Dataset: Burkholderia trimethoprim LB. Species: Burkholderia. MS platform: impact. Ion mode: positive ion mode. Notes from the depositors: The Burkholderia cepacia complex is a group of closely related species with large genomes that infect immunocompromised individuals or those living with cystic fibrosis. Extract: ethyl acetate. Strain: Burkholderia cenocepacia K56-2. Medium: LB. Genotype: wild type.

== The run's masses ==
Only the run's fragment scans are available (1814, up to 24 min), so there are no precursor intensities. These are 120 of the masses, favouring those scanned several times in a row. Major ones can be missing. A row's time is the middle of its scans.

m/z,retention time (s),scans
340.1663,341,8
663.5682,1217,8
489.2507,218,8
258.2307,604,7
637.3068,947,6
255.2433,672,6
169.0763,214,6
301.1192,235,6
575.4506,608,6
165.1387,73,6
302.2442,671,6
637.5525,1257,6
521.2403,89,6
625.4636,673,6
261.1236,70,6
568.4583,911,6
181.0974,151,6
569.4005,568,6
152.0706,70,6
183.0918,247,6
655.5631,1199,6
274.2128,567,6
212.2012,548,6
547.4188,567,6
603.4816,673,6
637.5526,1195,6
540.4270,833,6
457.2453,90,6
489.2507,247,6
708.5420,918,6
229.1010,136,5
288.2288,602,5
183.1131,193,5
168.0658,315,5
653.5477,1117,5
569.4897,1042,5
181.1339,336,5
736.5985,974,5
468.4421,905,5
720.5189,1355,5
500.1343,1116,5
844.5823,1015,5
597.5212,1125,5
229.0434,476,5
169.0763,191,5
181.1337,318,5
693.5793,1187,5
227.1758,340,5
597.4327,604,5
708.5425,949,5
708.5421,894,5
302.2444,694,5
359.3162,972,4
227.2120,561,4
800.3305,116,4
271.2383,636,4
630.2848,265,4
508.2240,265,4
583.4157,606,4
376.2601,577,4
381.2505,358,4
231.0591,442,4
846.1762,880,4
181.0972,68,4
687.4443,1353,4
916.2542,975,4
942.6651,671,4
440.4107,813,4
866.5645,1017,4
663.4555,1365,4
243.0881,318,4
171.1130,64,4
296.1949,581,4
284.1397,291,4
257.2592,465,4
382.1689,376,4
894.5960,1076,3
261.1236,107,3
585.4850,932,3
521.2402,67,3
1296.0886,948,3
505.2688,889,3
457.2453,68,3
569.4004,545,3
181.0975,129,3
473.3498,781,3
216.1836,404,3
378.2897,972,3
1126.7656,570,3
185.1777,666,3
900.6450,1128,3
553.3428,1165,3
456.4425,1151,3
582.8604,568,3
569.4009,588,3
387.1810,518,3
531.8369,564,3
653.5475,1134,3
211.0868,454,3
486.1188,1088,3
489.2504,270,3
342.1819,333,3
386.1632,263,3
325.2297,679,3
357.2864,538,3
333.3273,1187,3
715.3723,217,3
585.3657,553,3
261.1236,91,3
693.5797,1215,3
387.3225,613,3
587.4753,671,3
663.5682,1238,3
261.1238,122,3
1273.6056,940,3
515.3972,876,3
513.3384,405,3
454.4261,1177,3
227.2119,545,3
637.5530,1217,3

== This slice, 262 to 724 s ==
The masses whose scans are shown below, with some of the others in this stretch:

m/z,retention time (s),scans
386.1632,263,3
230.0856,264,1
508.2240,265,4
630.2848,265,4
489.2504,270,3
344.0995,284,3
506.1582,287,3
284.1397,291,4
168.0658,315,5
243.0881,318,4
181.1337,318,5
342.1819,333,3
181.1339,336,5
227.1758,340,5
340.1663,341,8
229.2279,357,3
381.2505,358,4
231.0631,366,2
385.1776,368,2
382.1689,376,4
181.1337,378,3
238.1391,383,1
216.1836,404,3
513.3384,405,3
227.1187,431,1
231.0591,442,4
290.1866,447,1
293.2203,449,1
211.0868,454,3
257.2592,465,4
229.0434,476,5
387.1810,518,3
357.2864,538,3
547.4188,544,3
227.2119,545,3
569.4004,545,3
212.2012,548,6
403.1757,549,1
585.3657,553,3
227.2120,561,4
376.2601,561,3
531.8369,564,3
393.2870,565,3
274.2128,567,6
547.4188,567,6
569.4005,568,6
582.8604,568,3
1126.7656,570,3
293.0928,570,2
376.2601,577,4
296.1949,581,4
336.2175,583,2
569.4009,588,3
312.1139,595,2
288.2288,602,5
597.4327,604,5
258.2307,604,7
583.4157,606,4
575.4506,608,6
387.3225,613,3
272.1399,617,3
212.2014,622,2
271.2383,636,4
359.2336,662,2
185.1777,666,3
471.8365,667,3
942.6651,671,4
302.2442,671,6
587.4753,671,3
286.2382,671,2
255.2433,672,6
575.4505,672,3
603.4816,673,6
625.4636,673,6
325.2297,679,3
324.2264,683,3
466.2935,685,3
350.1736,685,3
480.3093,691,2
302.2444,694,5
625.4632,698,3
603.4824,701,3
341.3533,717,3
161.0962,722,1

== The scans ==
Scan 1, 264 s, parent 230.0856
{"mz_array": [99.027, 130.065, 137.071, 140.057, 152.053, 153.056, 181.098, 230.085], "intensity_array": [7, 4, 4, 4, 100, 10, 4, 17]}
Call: Formula candidates: C10H16NO3S+ 0.38. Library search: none.

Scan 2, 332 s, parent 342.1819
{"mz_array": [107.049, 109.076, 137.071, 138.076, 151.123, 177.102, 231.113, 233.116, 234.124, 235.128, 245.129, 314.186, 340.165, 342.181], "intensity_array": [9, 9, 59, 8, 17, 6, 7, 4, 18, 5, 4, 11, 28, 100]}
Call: Formula only (level 4): C19H23N3O3, [M+H]+.
Assigned peaks: 107.049 = C7H7O+; 109.076 = C6H9N2+; 137.071 = C7H9N2O+; 151.123 = C9H15N2+ (loss of C10H9NO3); 177.102 = C10H13N2O+ (loss of C9H11NO2); 231.113 = C13H15N2O2+ (loss of C6H9NO); 233.116 = C14H17O3+ (loss of C5H7N3); 234.124 = C12H16N3O2+ (loss of C7H8O); 314.186 = C18H24N3O2+ (loss of CO); 342.181 = C19H24N3O3+ (precursor)

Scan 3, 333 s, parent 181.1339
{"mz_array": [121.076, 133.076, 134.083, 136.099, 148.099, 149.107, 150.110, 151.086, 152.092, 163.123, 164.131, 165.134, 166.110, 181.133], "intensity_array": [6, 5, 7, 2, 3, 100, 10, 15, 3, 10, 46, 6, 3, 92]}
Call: The ion is C10H17N2O+. Confidence 1.00.
Assigned peaks: 121.076 = C7H9N2+ (loss of C3H8O); 133.076 = C8H9N2+; 149.107 = C9H13N2+ (loss of CH4O); 151.086 = C8H11N2O+ (loss of C2H6); 163.123 = C10H15N2+ (loss of H2O); 164.131 = C10H16N2+•; 181.133 = C10H17N2O+ (precursor)

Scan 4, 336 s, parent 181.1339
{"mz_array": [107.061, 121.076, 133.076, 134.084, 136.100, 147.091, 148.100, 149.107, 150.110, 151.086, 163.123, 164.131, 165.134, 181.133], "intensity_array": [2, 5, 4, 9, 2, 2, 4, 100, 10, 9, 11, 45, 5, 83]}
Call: The ion is C10H17N2O+. Confidence 1.00.
Assigned peaks: 121.076 = C7H9N2+ (loss of C3H8O); 133.076 = C8H9N2+; 149.107 = C9H13N2+ (loss of CH4O); 151.086 = C8H11N2O+ (loss of C2H6); 163.123 = C10H15N2+ (loss of H2O); 164.131 = C10H16N2+•; 181.133 = C10H17N2O+ (precursor)

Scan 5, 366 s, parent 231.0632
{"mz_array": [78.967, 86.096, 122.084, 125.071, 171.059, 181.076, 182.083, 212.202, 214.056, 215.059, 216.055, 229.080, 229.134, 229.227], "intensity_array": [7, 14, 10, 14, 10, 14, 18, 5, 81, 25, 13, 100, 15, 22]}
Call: By mass alone: 125.071 C6H9N2O+, 86.096 C5H12N+. Formula: undetermined. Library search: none.

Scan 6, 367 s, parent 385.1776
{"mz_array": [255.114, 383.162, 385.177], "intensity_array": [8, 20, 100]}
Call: Tentative composition C21H25N2O5+. A better scan would help confirm this.

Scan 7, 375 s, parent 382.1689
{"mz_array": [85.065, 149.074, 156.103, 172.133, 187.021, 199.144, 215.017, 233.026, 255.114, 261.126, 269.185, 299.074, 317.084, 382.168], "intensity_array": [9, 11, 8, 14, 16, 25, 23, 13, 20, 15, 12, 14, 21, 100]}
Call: By mass alone: 172.133 C9H18NO2+, 85.065 C5H9O+. Formula: undetermined. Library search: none.

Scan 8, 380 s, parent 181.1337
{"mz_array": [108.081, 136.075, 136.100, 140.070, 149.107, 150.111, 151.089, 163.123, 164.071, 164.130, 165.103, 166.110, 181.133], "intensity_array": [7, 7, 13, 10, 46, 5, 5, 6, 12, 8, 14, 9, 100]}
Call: C10H17N2O+; most likely C10H16N2O as [M+H]+. No structure assigned. Confidence 0.88.
Structure candidates for C10H16N2O [M+H]+, most likely first: 1-oxido-2,5-di(propan-2-yl)pyrazin-1-ium, CC(C)c1c[n+]([O-])c(C(C)C)cn1 (0.36); not listed (0.64)
Assigned peaks: 108.081 = C7H10N+ (loss of C3H7NO); 136.075 = C8H10NO+ (loss of C2H7N); 136.100 = C8H12N2+•; 149.107 = C9H13N2+ (loss of CH4O); 163.123 = C10H15N2+ (loss of H2O); 164.130 = C10H16N2+•; 165.103 = C9H13N2O+ (loss of CH4); 166.110 = C9H14N2O+•; 181.133 = C10H17N2O+ (precursor)

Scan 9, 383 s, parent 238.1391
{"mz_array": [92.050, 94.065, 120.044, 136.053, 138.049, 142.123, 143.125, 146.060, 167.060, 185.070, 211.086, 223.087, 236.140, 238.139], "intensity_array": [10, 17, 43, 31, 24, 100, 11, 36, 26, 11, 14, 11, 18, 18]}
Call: By mass alone: 94.065 C6H8N+. Formula: undetermined. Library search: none.

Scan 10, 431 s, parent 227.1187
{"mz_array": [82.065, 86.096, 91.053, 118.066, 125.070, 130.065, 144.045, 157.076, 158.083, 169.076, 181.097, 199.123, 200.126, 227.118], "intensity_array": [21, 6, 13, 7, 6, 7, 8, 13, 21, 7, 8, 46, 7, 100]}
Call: Mass differences fit CO to 199.123. Formula candidates: C14H15N2O+ 0.77. If right, neutral C14H14N2O, [M+H]+. Assuming C14H15N2O+: assigned ions: 199.123 C13H15N2+, 169.076 C11H9N2+, 157.076 C10H9N2+, 144.045 C9H6NO+, 130.065 C9H8N+, 125.070 C6H9N2O+, 118.066 C8H8N+, 91.053 C7H7+, 82.065 C5H8N+. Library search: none.

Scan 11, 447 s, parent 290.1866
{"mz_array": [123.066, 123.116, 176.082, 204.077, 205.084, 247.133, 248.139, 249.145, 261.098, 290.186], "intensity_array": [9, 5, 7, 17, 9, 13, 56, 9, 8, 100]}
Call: C16H24N3O2+; most likely C16H23N3O2 as [M+H]+. No structure assigned. Confidence 0.88.
Assigned peaks: 123.116 = C9H15+ (loss of C7H9N3O2); 176.082 = C9H10N3O+ (loss of C7H14O); 204.077 = C10H10N3O2+ (loss of C6H14); 205.084 = C10H11N3O2+•; 248.139 = C13H18N3O2+ (loss of C3H6); 290.186 = C16H24N3O2+ (precursor)

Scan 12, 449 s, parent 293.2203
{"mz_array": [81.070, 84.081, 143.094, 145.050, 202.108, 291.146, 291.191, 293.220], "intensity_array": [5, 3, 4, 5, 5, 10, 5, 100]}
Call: The ion is C15H30N2NaO2+. Another ion of the same compound would help confirm this.

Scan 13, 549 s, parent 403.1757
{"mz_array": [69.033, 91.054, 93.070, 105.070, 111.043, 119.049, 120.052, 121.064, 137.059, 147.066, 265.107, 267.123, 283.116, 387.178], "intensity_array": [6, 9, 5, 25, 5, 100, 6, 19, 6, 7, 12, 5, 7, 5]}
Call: C22H27O7+; most likely C22H26O7 as [M+H]+. No structure assigned. Confidence 0.96. Class: Benzene and substituted derivatives.
Structure candidates for C22H26O7 [M+H]+, most likely first: Cc1ccc(C2OC3COC(c4ccc(CO)cc4)OC3C(C(O)CO)O2)cc1 (in silico) (0.06); Cc1ccc(C2OCC3OC(c4ccc(CO)cc4)OC(C(O)CO)C3O2)cc1 (in silico) (0.04); Cc1ccc(C(=O)OCC(O)C(O)C(O)C2COC(c3ccc(C)cc3)O2)cc1 (in silico) (0.04); not listed (0.86)
Assigned peaks: 69.033 = C4H5O+; 91.054 = C7H7+; 93.070 = C7H9+; 105.070 = C8H9+; 111.043 = C6H7O2+; 119.049 = C8H7O+; 121.064 = C8H9O+; 137.059 = C8H9O2+; 147.066 = C6H11O4+; 265.107 = C14H17O5+ (loss of C8H10O2); 267.123 = C14H19O5+ (loss of C8H8O2); 283.116 = C14H19O6+ (loss of C8H8O)

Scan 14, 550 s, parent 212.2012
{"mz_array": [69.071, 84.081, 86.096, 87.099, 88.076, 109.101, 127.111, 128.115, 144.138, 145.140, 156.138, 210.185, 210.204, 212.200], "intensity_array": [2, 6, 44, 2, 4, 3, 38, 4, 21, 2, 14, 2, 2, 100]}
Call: C13H26NO+; most likely C13H25NO as [M+H]+. No structure assigned. Confidence 0.94.
Structure candidates for C13H25NO [M+H]+, most likely first: C=CCCCNC(=O)CCCCCCC (in silico) (0.12); 1-(2-methylpyrrolidin-1-yl)octan-1-one, CCCCCCCC(=O)N1CCCC1C (0.04); not listed (0.84)
Assigned peaks: 69.071 = C5H9+ (loss of C8H17NO); 84.081 = C5H10N+ (loss of C8H16O); 86.096 = C5H12N+ (loss of C8H14O); 88.076 = C4H10NO+ (loss of C9H16); 109.101 = C8H13+ (loss of C5H13NO); 127.111 = C8H15O+ (loss of C5H11N); 144.138 = C8H18NO+ (loss of C5H8); 156.138 = C9H18NO+ (loss of C4H8); 212.200 = C13H26NO+ (precursor)

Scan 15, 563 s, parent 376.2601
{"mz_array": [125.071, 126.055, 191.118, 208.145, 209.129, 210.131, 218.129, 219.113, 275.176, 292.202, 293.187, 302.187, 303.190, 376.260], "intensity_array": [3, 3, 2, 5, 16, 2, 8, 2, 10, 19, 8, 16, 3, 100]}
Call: The ion is C21H34N3O3+. Confidence 0.94. Class: Benzene and substituted derivatives.
Assigned peaks: 125.071 = C6H9N2O+; 126.055 = C6H8NO2+; 191.118 = C11H15N2O+ (loss of C10H19NO2); 208.145 = C11H18N3O+ (loss of C10H16O2); 209.129 = C11H17N2O2+ (loss of C10H17NO); 218.129 = C12H16N3O+ (loss of C9H18O2); 219.113 = C12H15N2O2+ (loss of C9H19NO); 275.176 = C16H23N2O2+ (loss of C5H11NO); 293.187 = C19H23N3+•; 376.260 = C21H34N3O3+ (precursor)

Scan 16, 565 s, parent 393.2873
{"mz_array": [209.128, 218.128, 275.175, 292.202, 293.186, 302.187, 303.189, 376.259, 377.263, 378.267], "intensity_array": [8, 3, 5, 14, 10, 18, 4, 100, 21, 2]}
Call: [M+NH4]+ of C21H33N3O3; best candidate, uncertain: CC(C)(C)C(=O)Nc1cc(NC(=O)C(C)(C)C)cc(NC(=O)C(C)(C)C)c1. Confidence 0.51. Class: Benzene and substituted derivatives.
Structure candidates for C21H33N3O3 [M+NH4]+, most likely first: CC(C)(C)C(=O)Nc1cc(NC(=O)C(C)(C)C)cc(NC(=O)C(C)(C)C)c1 (0.51); N-[3,5-bis(2-methylbutanoylamino)phenyl]-2-methylbutanamide, CCC(C)C(=O)Nc1cc(NC(=O)C(C)CC)cc(NC(=O)C(C)CC)c1 (0.05); not listed (0.44)
Assigned peaks: 209.128 = C11H17N2O2+ (loss of C10H20N2O); 275.175 = C16H23N2O2+ (loss of C5H14N2O); 292.202 = C16H26N3O2+ (loss of C5H11NO); 293.186 = C16H25N2O3+ (loss of C5H12N2); 302.187 = C19H26O3+•; 376.259 = C21H34N3O3+ (loss of NH3)

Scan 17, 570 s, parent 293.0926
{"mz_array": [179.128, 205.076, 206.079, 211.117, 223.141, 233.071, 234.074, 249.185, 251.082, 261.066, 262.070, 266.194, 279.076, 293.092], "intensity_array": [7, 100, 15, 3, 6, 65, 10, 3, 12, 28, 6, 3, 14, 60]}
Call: C17H13N2O3+; most likely C17H12N2O3 as [M+H]+. No structure assigned. Confidence 0.98.
Structure candidates for C17H12N2O3 [M+H]+, most likely first: Phaitanthrin e, COC(=O)c1c2ccccc2n2c(=O)c3ccccc3[nH]c12 (0.08); COC(=O)c1cc(O)c2nccc3c2c1Nc1ccccc1-3 (in silico) (0.07); COC(=O)c1cccc2c1[nH]c1c(=O)c3ccccc3[nH]c12 (0.06); methyl 1-(furan-3-yl)-9H-pyrido[3,4-b]indole-3-carboxylate, COC(=O)c1cc2c([nH]c3ccccc32)c(-c2ccoc2)n1 (0.04); not listed (0.75)
Assigned peaks: 205.076 = C14H9N2+ (loss of C3H4O3); 233.071 = C15H9N2O+ (loss of C2H4O2); 251.082 = C15H11N2O2+ (loss of C2H2O); 261.066 = C16H9N2O2+ (loss of CH4O); 279.076 = C16H11N2O3+ (loss of CH2); 293.092 = C17H13N2O3+ (precursor)

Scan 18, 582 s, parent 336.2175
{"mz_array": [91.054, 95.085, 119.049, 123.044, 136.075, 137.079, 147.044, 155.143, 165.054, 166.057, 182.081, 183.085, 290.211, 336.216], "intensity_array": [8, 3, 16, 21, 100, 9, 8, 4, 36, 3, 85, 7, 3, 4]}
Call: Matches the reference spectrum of C10:0 N-Acyl Tyrosine. Formula C19H29NO4, ion [M+H]+, structure CCCCCCCCCC(=O)NC(Cc1ccc(O)cc1)C(=O)O. Compound class: Carboxylic acids and derivatives.
Assigned peaks: 91.054 = C7H7+ benzyl/tropylium; 95.085 = C7H11+; 119.049 = C8H7O+; 123.044 = C7H7O2+; 136.075 = C8H10NO+ tyrosine immonium; 147.044 = C9H7O2+ (loss of C10H23NO2); 155.143 = C10H19O+ (*C(=O)CCCCCCCCC); 165.054 = C9H9O3+ (*C(Cc1ccc(O)cc1)C(=O)O); 182.081 = C9H12NO3+ (*NC(Cc1ccc(O)cc1)C(=O)O); 290.211 = C18H28NO2+ (loss of CH2O2); 336.216 = C19H30NO4+ (precursor)

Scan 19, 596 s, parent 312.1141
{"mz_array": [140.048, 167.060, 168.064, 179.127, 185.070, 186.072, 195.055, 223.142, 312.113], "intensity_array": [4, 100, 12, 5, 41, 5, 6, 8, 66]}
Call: C20H14N3O+; most likely C20H13N3O as [M+H]+. No structure assigned. Confidence 0.99.
Structure candidates for C20H13N3O [M+H]+, most likely first: (1H-Indol-3-yl)(9H-pyrido[3,4-b]indol-1-yl)methanone, O=C(c1c[nH]c2ccccc12)c1nccc2c1[nH]c1ccccc12 (0.50); Marinoquinoline F, O=C(c1c[nH]c2ccccc12)c1nc2ccccc2c2cc[nH]c12 (0.12); not listed (0.38)
Assigned peaks: 167.060 = C11H7N2+ (loss of C9H7NO); 185.070 = C11H9N2O+ (loss of C9H5N); 195.055 = C12H7N2O+ (loss of C8H7N); 312.113 = C20H14N3O+ (precursor)

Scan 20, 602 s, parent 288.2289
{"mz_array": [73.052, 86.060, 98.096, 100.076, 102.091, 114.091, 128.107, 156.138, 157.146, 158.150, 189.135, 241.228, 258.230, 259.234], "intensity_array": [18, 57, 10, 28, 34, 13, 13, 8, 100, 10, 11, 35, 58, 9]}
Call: Level 3: related to the [M+H]+ ion of Fragin, CCCCCCCC(=O)NCC(C(C)C)[N+]([O-])=NO, with +CH2 (+14.0157 Da). Ion C14H30N3O3+, neutral C14H29N3O3. Suggests one more CH2 (methylated form or homolog).
Assigned peaks: 86.060 = C4H8NO+; 98.096 = C6H12N+ (loss of C8H18N2O3); 100.076 = C5H10NO+ (loss of C9H20N2O2); 102.091 = C5H12NO+ (loss of C9H18N2O2); 114.091 = C6H12NO+ (loss of C8H18N2O2); 128.107 = C7H14NO+ (loss of C7H16N2O2); 156.138 = C9H18NO+ (loss of C5H12N2O2)

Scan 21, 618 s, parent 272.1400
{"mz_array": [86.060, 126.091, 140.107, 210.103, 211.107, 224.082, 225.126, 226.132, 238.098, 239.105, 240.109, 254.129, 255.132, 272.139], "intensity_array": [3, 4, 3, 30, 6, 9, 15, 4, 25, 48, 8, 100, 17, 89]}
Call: C15H18N3O2+; most likely C15H17N3O2 as [M+H]+. No structure assigned. Confidence 0.98.
Assigned peaks: 126.091 = C7H12NO+ (loss of C8H6N2O); 210.103 = C13H12N3+ (loss of C2H6O2); 224.082 = C13H10N3O+; 225.126 = C14H15N3+•; 238.098 = C14H12N3O+; 239.105 = C14H13N3O+•; 254.129 = C15H16N3O+ (loss of H2O); 272.139 = C15H18N3O2+ (precursor)

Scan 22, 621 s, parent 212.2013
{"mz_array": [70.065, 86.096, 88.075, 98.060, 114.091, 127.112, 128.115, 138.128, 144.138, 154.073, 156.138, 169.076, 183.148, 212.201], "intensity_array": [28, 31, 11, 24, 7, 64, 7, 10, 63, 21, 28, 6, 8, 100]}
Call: The ion is C13H26NO+. Confidence 1.00.
Assigned peaks: 70.065 = C4H8N+ (loss of C9H18O); 86.096 = C5H12N+ (loss of C8H14O); 88.075 = C4H10NO+ (loss of C9H16); 98.060 = C5H8NO+ (loss of C8H18); 114.091 = C6H12NO+ (loss of C7H14); 127.112 = C8H15O+ (loss of C5H11N); 138.128 = C9H16N+ (loss of C4H10O); 144.138 = C8H18NO+ (loss of C5H8); 156.138 = C9H18NO+ (loss of C4H8); 212.201 = C13H26NO+ (precursor)

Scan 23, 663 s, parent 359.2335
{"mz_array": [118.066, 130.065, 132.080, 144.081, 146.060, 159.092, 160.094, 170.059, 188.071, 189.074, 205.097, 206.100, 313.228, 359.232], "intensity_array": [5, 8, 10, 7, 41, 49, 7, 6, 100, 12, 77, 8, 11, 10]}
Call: Putatively C10:0 N-Acyl Tryptophan (C21H30N2O3, [M+H]+): CCCCCCCCCC(=O)NC(Cc1c[nH]c2ccccc12)C(=O)O.
Assigned peaks: 118.066 = C8H8N+ (*c1c[nH]c2ccccc12); 130.065 = C9H8N+ indolylmethyl (quinolinium); 132.080 = C9H10N+ (*Cc1c[nH]c2ccccc12); 144.081 = C10H10N+; 146.060 = C9H8NO+; 159.092 = C10H11N2+ tryptophan immonium; 188.071 = C11H10NO2+ (*C(Cc1c[nH]c2ccccc12)C(=O)O); 205.097 = C11H13N2O2+ (*NC(Cc1c[nH]c2ccccc12)C(=O)O); 313.228 = C20H29N2O+ (loss of CH2O2); 359.232 = C21H31N2O3+ (precursor)

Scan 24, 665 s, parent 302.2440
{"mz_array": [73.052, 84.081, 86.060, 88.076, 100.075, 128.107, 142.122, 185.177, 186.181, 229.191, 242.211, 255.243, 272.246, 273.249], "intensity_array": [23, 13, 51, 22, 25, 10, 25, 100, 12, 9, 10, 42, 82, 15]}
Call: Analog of Fragin (CCCCCCCC(=O)NCC(C(C)C)[N+]([O-])=NO); mass difference +28.0313, +C2H4. Formula C15H31N3O3, [M+H]+. Suggests C2H4 more (chain two carbons longer, or two methyls).
Assigned peaks: 84.081 = C5H10N+; 86.060 = C4H8NO+; 88.076 = C4H10NO+; 100.075 = C5H10NO+; 128.107 = C7H14NO+ (loss of C8H18N2O2); 142.122 = C8H16NO+ (loss of C7H16N2O2); 229.191 = C12H25N2O2+ (loss of C3H7NO); 242.211 = C14H28NO2+ (loss of CH4N2O)

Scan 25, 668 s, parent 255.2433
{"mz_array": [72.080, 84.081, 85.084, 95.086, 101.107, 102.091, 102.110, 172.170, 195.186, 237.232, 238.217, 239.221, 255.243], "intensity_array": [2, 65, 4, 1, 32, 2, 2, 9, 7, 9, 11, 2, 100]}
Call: Level 3: related to the [M+H]+ ion of a known compound, CCCCCCCCCC(=O)NCCCCCN, with -H2 (-2.0157 Da). So [M+H]+ of C15H30N2O. Probably two fewer hydrogens (one more ring or double bond); the site is not known. The link is tentative.
Assigned peaks: 84.081 = C5H10N+ (loss of C10H21NO); 95.086 = C7H11+ (loss of C8H20N2O); 101.107 = C5H13N2+ (loss of C10H18O); 172.170 = C10H22NO+ (loss of C5H9N); 238.217 = C15H28NO+ (loss of NH3); 255.243 = C15H31N2O+ (precursor)

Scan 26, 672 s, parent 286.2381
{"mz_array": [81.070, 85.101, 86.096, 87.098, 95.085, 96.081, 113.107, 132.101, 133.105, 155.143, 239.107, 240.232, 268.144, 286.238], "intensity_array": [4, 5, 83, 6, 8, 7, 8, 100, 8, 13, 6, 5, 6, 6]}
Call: The ion is C16H32NO3+. Confidence 1.00. Class: Carboxylic acids and derivatives.
Assigned peaks: 81.070 = C6H9+; 85.101 = C6H13+; 86.096 = C5H12N+; 95.085 = C7H11+ (loss of C9H21NO3); 96.081 = C6H10N+ (loss of C10H22O3); 132.101 = C6H14NO2+ (loss of C10H18O); 155.143 = C10H19O+ (loss of C6H13NO2); 240.232 = C15H30NO+ (loss of CH2O2); 286.238 = C16H32NO3+ (precursor)

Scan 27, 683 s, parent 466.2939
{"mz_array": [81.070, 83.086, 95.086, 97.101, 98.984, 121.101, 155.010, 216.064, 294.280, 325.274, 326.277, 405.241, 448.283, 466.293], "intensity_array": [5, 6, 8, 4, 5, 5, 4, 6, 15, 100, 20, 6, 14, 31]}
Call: Lipid: LPE 17:1 (C22H44NO7P, [M+H]+).
Assigned peaks: 81.070 = C6H9+; 83.086 = C6H11+; 95.086 = C7H11+; 97.101 = C7H13+; 98.984 = H4O4P+; 121.101 = C9H13+; 216.064 = C5H15NO6P+; 294.280 = C19H36NO+ (loss of C3H9O6P); 325.274 = C20H37O3+ (loss of C2H8NO4P); 405.241 = C20H38O6P+ (loss of C2H7NO); 466.293 = C22H45NO7P+ (precursor)

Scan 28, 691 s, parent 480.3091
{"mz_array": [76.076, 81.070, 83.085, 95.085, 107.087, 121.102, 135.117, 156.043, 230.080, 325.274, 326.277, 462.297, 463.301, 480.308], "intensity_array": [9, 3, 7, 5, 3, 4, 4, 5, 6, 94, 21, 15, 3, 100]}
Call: C23H47NO7P+; most likely C23H46NO7P as [M+H]+. No structure assigned. Confidence 0.99. Class: Glycerophospholipids.
Structure candidates for C23H46NO7P [M+H]+, most likely first: CCCCCCCC=CCCCCCCCC(=O)OCC(O)COP(=O)(O)OCCNC (in silico) (0.15); CCCCCCC1CC1CCCCCCCC(=O)OCC(O)COP(=O)(O)OCCNC (in silico) (0.04); not listed (0.81)
Assigned peaks: 76.076 = C3H10NO+; 83.085 = C6H11+; 95.085 = C7H11+; 135.117 = C10H15+; 325.274 = C20H37O3+ (loss of C3H10NO4P); 462.297 = C23H45NO6P+ (loss of H2O); 480.308 = C23H47NO7P+ (precursor)

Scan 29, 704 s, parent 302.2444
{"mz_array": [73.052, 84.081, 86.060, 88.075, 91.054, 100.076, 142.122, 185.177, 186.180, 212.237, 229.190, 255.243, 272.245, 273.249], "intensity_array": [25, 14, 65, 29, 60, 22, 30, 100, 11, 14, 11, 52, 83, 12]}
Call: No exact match. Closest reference: Fragin, CCCCCCCC(=O)NCC(C(C)C)[N+]([O-])=NO ([M+H]+ 274.2125), shifted by +28.0313 (+C2H4). Likely C15H31N3O3, observed as [M+H]+. Likely change: C2H4 more (chain two carbons longer, or two methyls).
Assigned peaks: 84.081 = C5H10N+; 86.060 = C4H8NO+; 88.075 = C4H10NO+; 100.076 = C5H10NO+; 142.122 = C8H16NO+ (loss of C7H16N2O2); 229.190 = C12H25N2O2+ (loss of C3H7NO)

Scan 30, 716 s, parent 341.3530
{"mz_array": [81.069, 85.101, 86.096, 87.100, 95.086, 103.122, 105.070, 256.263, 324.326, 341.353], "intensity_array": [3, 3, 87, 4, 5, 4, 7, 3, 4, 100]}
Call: C21H45N2O+; most likely C21H44N2O as [M+H]+. No structure assigned. Confidence 0.99. Class: Fatty Acyls.
Structure candidates for C21H44N2O [M+H]+, most likely first: N-(5-aminopentyl)hexadecanamide, CCCCCCCCCCCCCCCC(=O)NCCCCCN (in silico) (0.11); not listed (0.89)
Assigned peaks: 86.096 = C5H12N+; 95.086 = C7H11+; 103.122 = C5H15N2+; 105.070 = C8H9+; 324.326 = C21H42NO+ (loss of NH3); 341.353 = C21H45N2O+ (precursor)

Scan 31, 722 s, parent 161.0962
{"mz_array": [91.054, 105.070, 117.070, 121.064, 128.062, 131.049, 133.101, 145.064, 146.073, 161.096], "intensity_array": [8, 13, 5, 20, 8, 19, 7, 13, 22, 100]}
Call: The ion is C11H13O+. Confidence 1.00.
Assigned peaks: 91.054 = C7H7+ (loss of C4H6O); 105.070 = C8H9+ (loss of C3H4O); 117.070 = C9H9+ (loss of C2H4O); 121.064 = C8H9O+ (loss of C3H4); 128.062 = C10H8+•; 131.049 = C9H7O+ (loss of C2H6); 133.101 = C10H13+ (loss of CO); 145.064 = C10H9O+ (loss of CH4); 146.073 = C10H10O+•; 161.096 = C11H13O+ (precursor)

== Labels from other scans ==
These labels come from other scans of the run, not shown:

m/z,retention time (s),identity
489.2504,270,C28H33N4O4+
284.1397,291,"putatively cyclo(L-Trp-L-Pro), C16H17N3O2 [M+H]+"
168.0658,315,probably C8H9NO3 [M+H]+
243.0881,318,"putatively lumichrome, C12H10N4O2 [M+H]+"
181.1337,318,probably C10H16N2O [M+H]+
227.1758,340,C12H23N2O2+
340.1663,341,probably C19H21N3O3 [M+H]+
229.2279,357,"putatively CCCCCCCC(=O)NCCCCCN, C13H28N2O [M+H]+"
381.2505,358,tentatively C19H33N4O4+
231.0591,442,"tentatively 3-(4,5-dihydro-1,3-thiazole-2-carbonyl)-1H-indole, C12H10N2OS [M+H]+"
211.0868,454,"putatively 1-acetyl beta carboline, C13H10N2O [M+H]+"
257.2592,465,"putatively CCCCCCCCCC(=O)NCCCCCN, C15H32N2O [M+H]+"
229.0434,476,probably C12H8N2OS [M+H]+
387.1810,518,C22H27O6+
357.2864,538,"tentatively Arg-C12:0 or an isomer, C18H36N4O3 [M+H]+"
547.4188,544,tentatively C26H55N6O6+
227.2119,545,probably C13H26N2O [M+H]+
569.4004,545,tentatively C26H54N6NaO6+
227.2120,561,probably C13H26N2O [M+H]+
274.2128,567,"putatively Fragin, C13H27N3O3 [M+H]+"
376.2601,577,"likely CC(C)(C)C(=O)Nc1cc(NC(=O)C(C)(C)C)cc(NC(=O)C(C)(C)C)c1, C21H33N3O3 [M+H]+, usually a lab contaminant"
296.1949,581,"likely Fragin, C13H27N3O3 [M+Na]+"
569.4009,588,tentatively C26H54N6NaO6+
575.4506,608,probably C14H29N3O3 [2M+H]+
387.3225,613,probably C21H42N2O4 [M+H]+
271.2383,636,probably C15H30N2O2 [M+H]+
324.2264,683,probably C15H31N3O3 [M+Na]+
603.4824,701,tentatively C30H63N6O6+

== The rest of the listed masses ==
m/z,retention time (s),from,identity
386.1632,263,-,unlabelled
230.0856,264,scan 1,unlabelled
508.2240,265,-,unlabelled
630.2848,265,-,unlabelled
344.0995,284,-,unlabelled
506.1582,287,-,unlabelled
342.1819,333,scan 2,probably C19H23N3O3 [M+H]+
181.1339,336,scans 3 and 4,C10H17N2O+
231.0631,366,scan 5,unlabelled
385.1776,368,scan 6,tentatively C21H25N2O5+
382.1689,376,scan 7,unlabelled
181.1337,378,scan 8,probably C10H16N2O [M+H]+
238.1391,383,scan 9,unlabelled
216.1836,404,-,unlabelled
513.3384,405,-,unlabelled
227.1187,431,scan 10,unlabelled
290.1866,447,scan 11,probably C16H23N3O2 [M+H]+
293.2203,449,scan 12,probably C15H30N2NaO2+
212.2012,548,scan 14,probably C13H25NO [M+H]+
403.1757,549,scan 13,probably C22H26O7 [M+H]+
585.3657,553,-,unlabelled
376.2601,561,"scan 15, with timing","probably [M+H]+ of the molecule that gives 393.2870 (C21H33N3O3), usually a lab contaminant"
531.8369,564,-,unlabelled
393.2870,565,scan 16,"tentatively CC(C)(C)C(=O)Nc1cc(NC(=O)C(C)(C)C)cc(NC(=O)C(C)(C)C)c1, C21H33N3O3 [M+NH4]+, usually a lab contaminant"
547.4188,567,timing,probably [2M+H]+ of the molecule that gives 274.2128 (putatively Fragin)
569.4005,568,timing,probably [2M+Na]+ of the molecule that gives 274.2128 (putatively Fragin)
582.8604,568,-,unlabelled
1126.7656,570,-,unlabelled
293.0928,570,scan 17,probably C17H12N2O3 [M+H]+
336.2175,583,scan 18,"putatively C10:0 N-Acyl Tyrosine, C19H29NO4 [M+H]+"
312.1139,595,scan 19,probably C20H13N3O [M+H]+
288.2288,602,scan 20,probably C14H29N3O3 [M+H]+
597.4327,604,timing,probably [2M+Na]+ of the molecule that gives 288.2288 (C14H29N3O3)
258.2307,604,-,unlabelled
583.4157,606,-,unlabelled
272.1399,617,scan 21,probably C15H17N3O2 [M+H]+
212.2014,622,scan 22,C13H26NO+
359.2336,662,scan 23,"putatively C10:0 N-Acyl Tryptophan, C21H30N2O3 [M+H]+"
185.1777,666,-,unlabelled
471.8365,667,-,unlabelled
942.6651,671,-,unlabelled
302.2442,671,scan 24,probably C15H31N3O3 [M+H]+
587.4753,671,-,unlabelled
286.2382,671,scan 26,C16H32NO3+
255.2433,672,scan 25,probably C15H30N2O [M+H]+
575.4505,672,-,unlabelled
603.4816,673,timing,probably [2M+H]+ of the molecule that gives 302.2442 (C15H31N3O3)
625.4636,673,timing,probably [2M+Na]+ of the molecule that gives 302.2442 (C15H31N3O3)
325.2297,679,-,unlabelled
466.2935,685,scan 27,"LPE 17:1, C22H44NO7P [M+H]+"
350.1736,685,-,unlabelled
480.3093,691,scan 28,probably C23H46NO7P [M+H]+
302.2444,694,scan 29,probably C15H31N3O3 [M+H]+
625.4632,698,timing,probably [2M+Na]+ of the molecule that gives 302.2444 (C15H31N3O3)
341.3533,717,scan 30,probably C21H44N2O [M+H]+
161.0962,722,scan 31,C11H13O+

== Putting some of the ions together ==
- At 565 s, 2 masses probably come from one molecule, tentatively CC(C)(C)C(=O)Nc1cc(NC(=O)C(C)(C)C)cc(NC(=O)C(C)(C)C)c1 (C21H33N3O3), usually a lab contaminant: 393.2870 [M+NH4]+ and 376.2601 [M+H]+.
- At 567 s, 3 masses probably come from one molecule, putatively Fragin (C13H27N3O3): 274.2128 [M+H]+, 547.4188 [2M+H]+ and 569.4005 [2M+Na]+.
- At 602 s, 2 masses probably come from one molecule, C14H29N3O3: 288.2288 [M+H]+ and 597.4327 [2M+Na]+.
- At 671 s, 3 masses probably come from one molecule, C15H31N3O3: 302.2442 [M+H]+, 603.4816 [2M+H]+ and 625.4636 [2M+Na]+.
- At 694 s, 2 masses probably come from one molecule, C15H31N3O3: 302.2444 [M+H]+ and 625.4632 [2M+Na]+.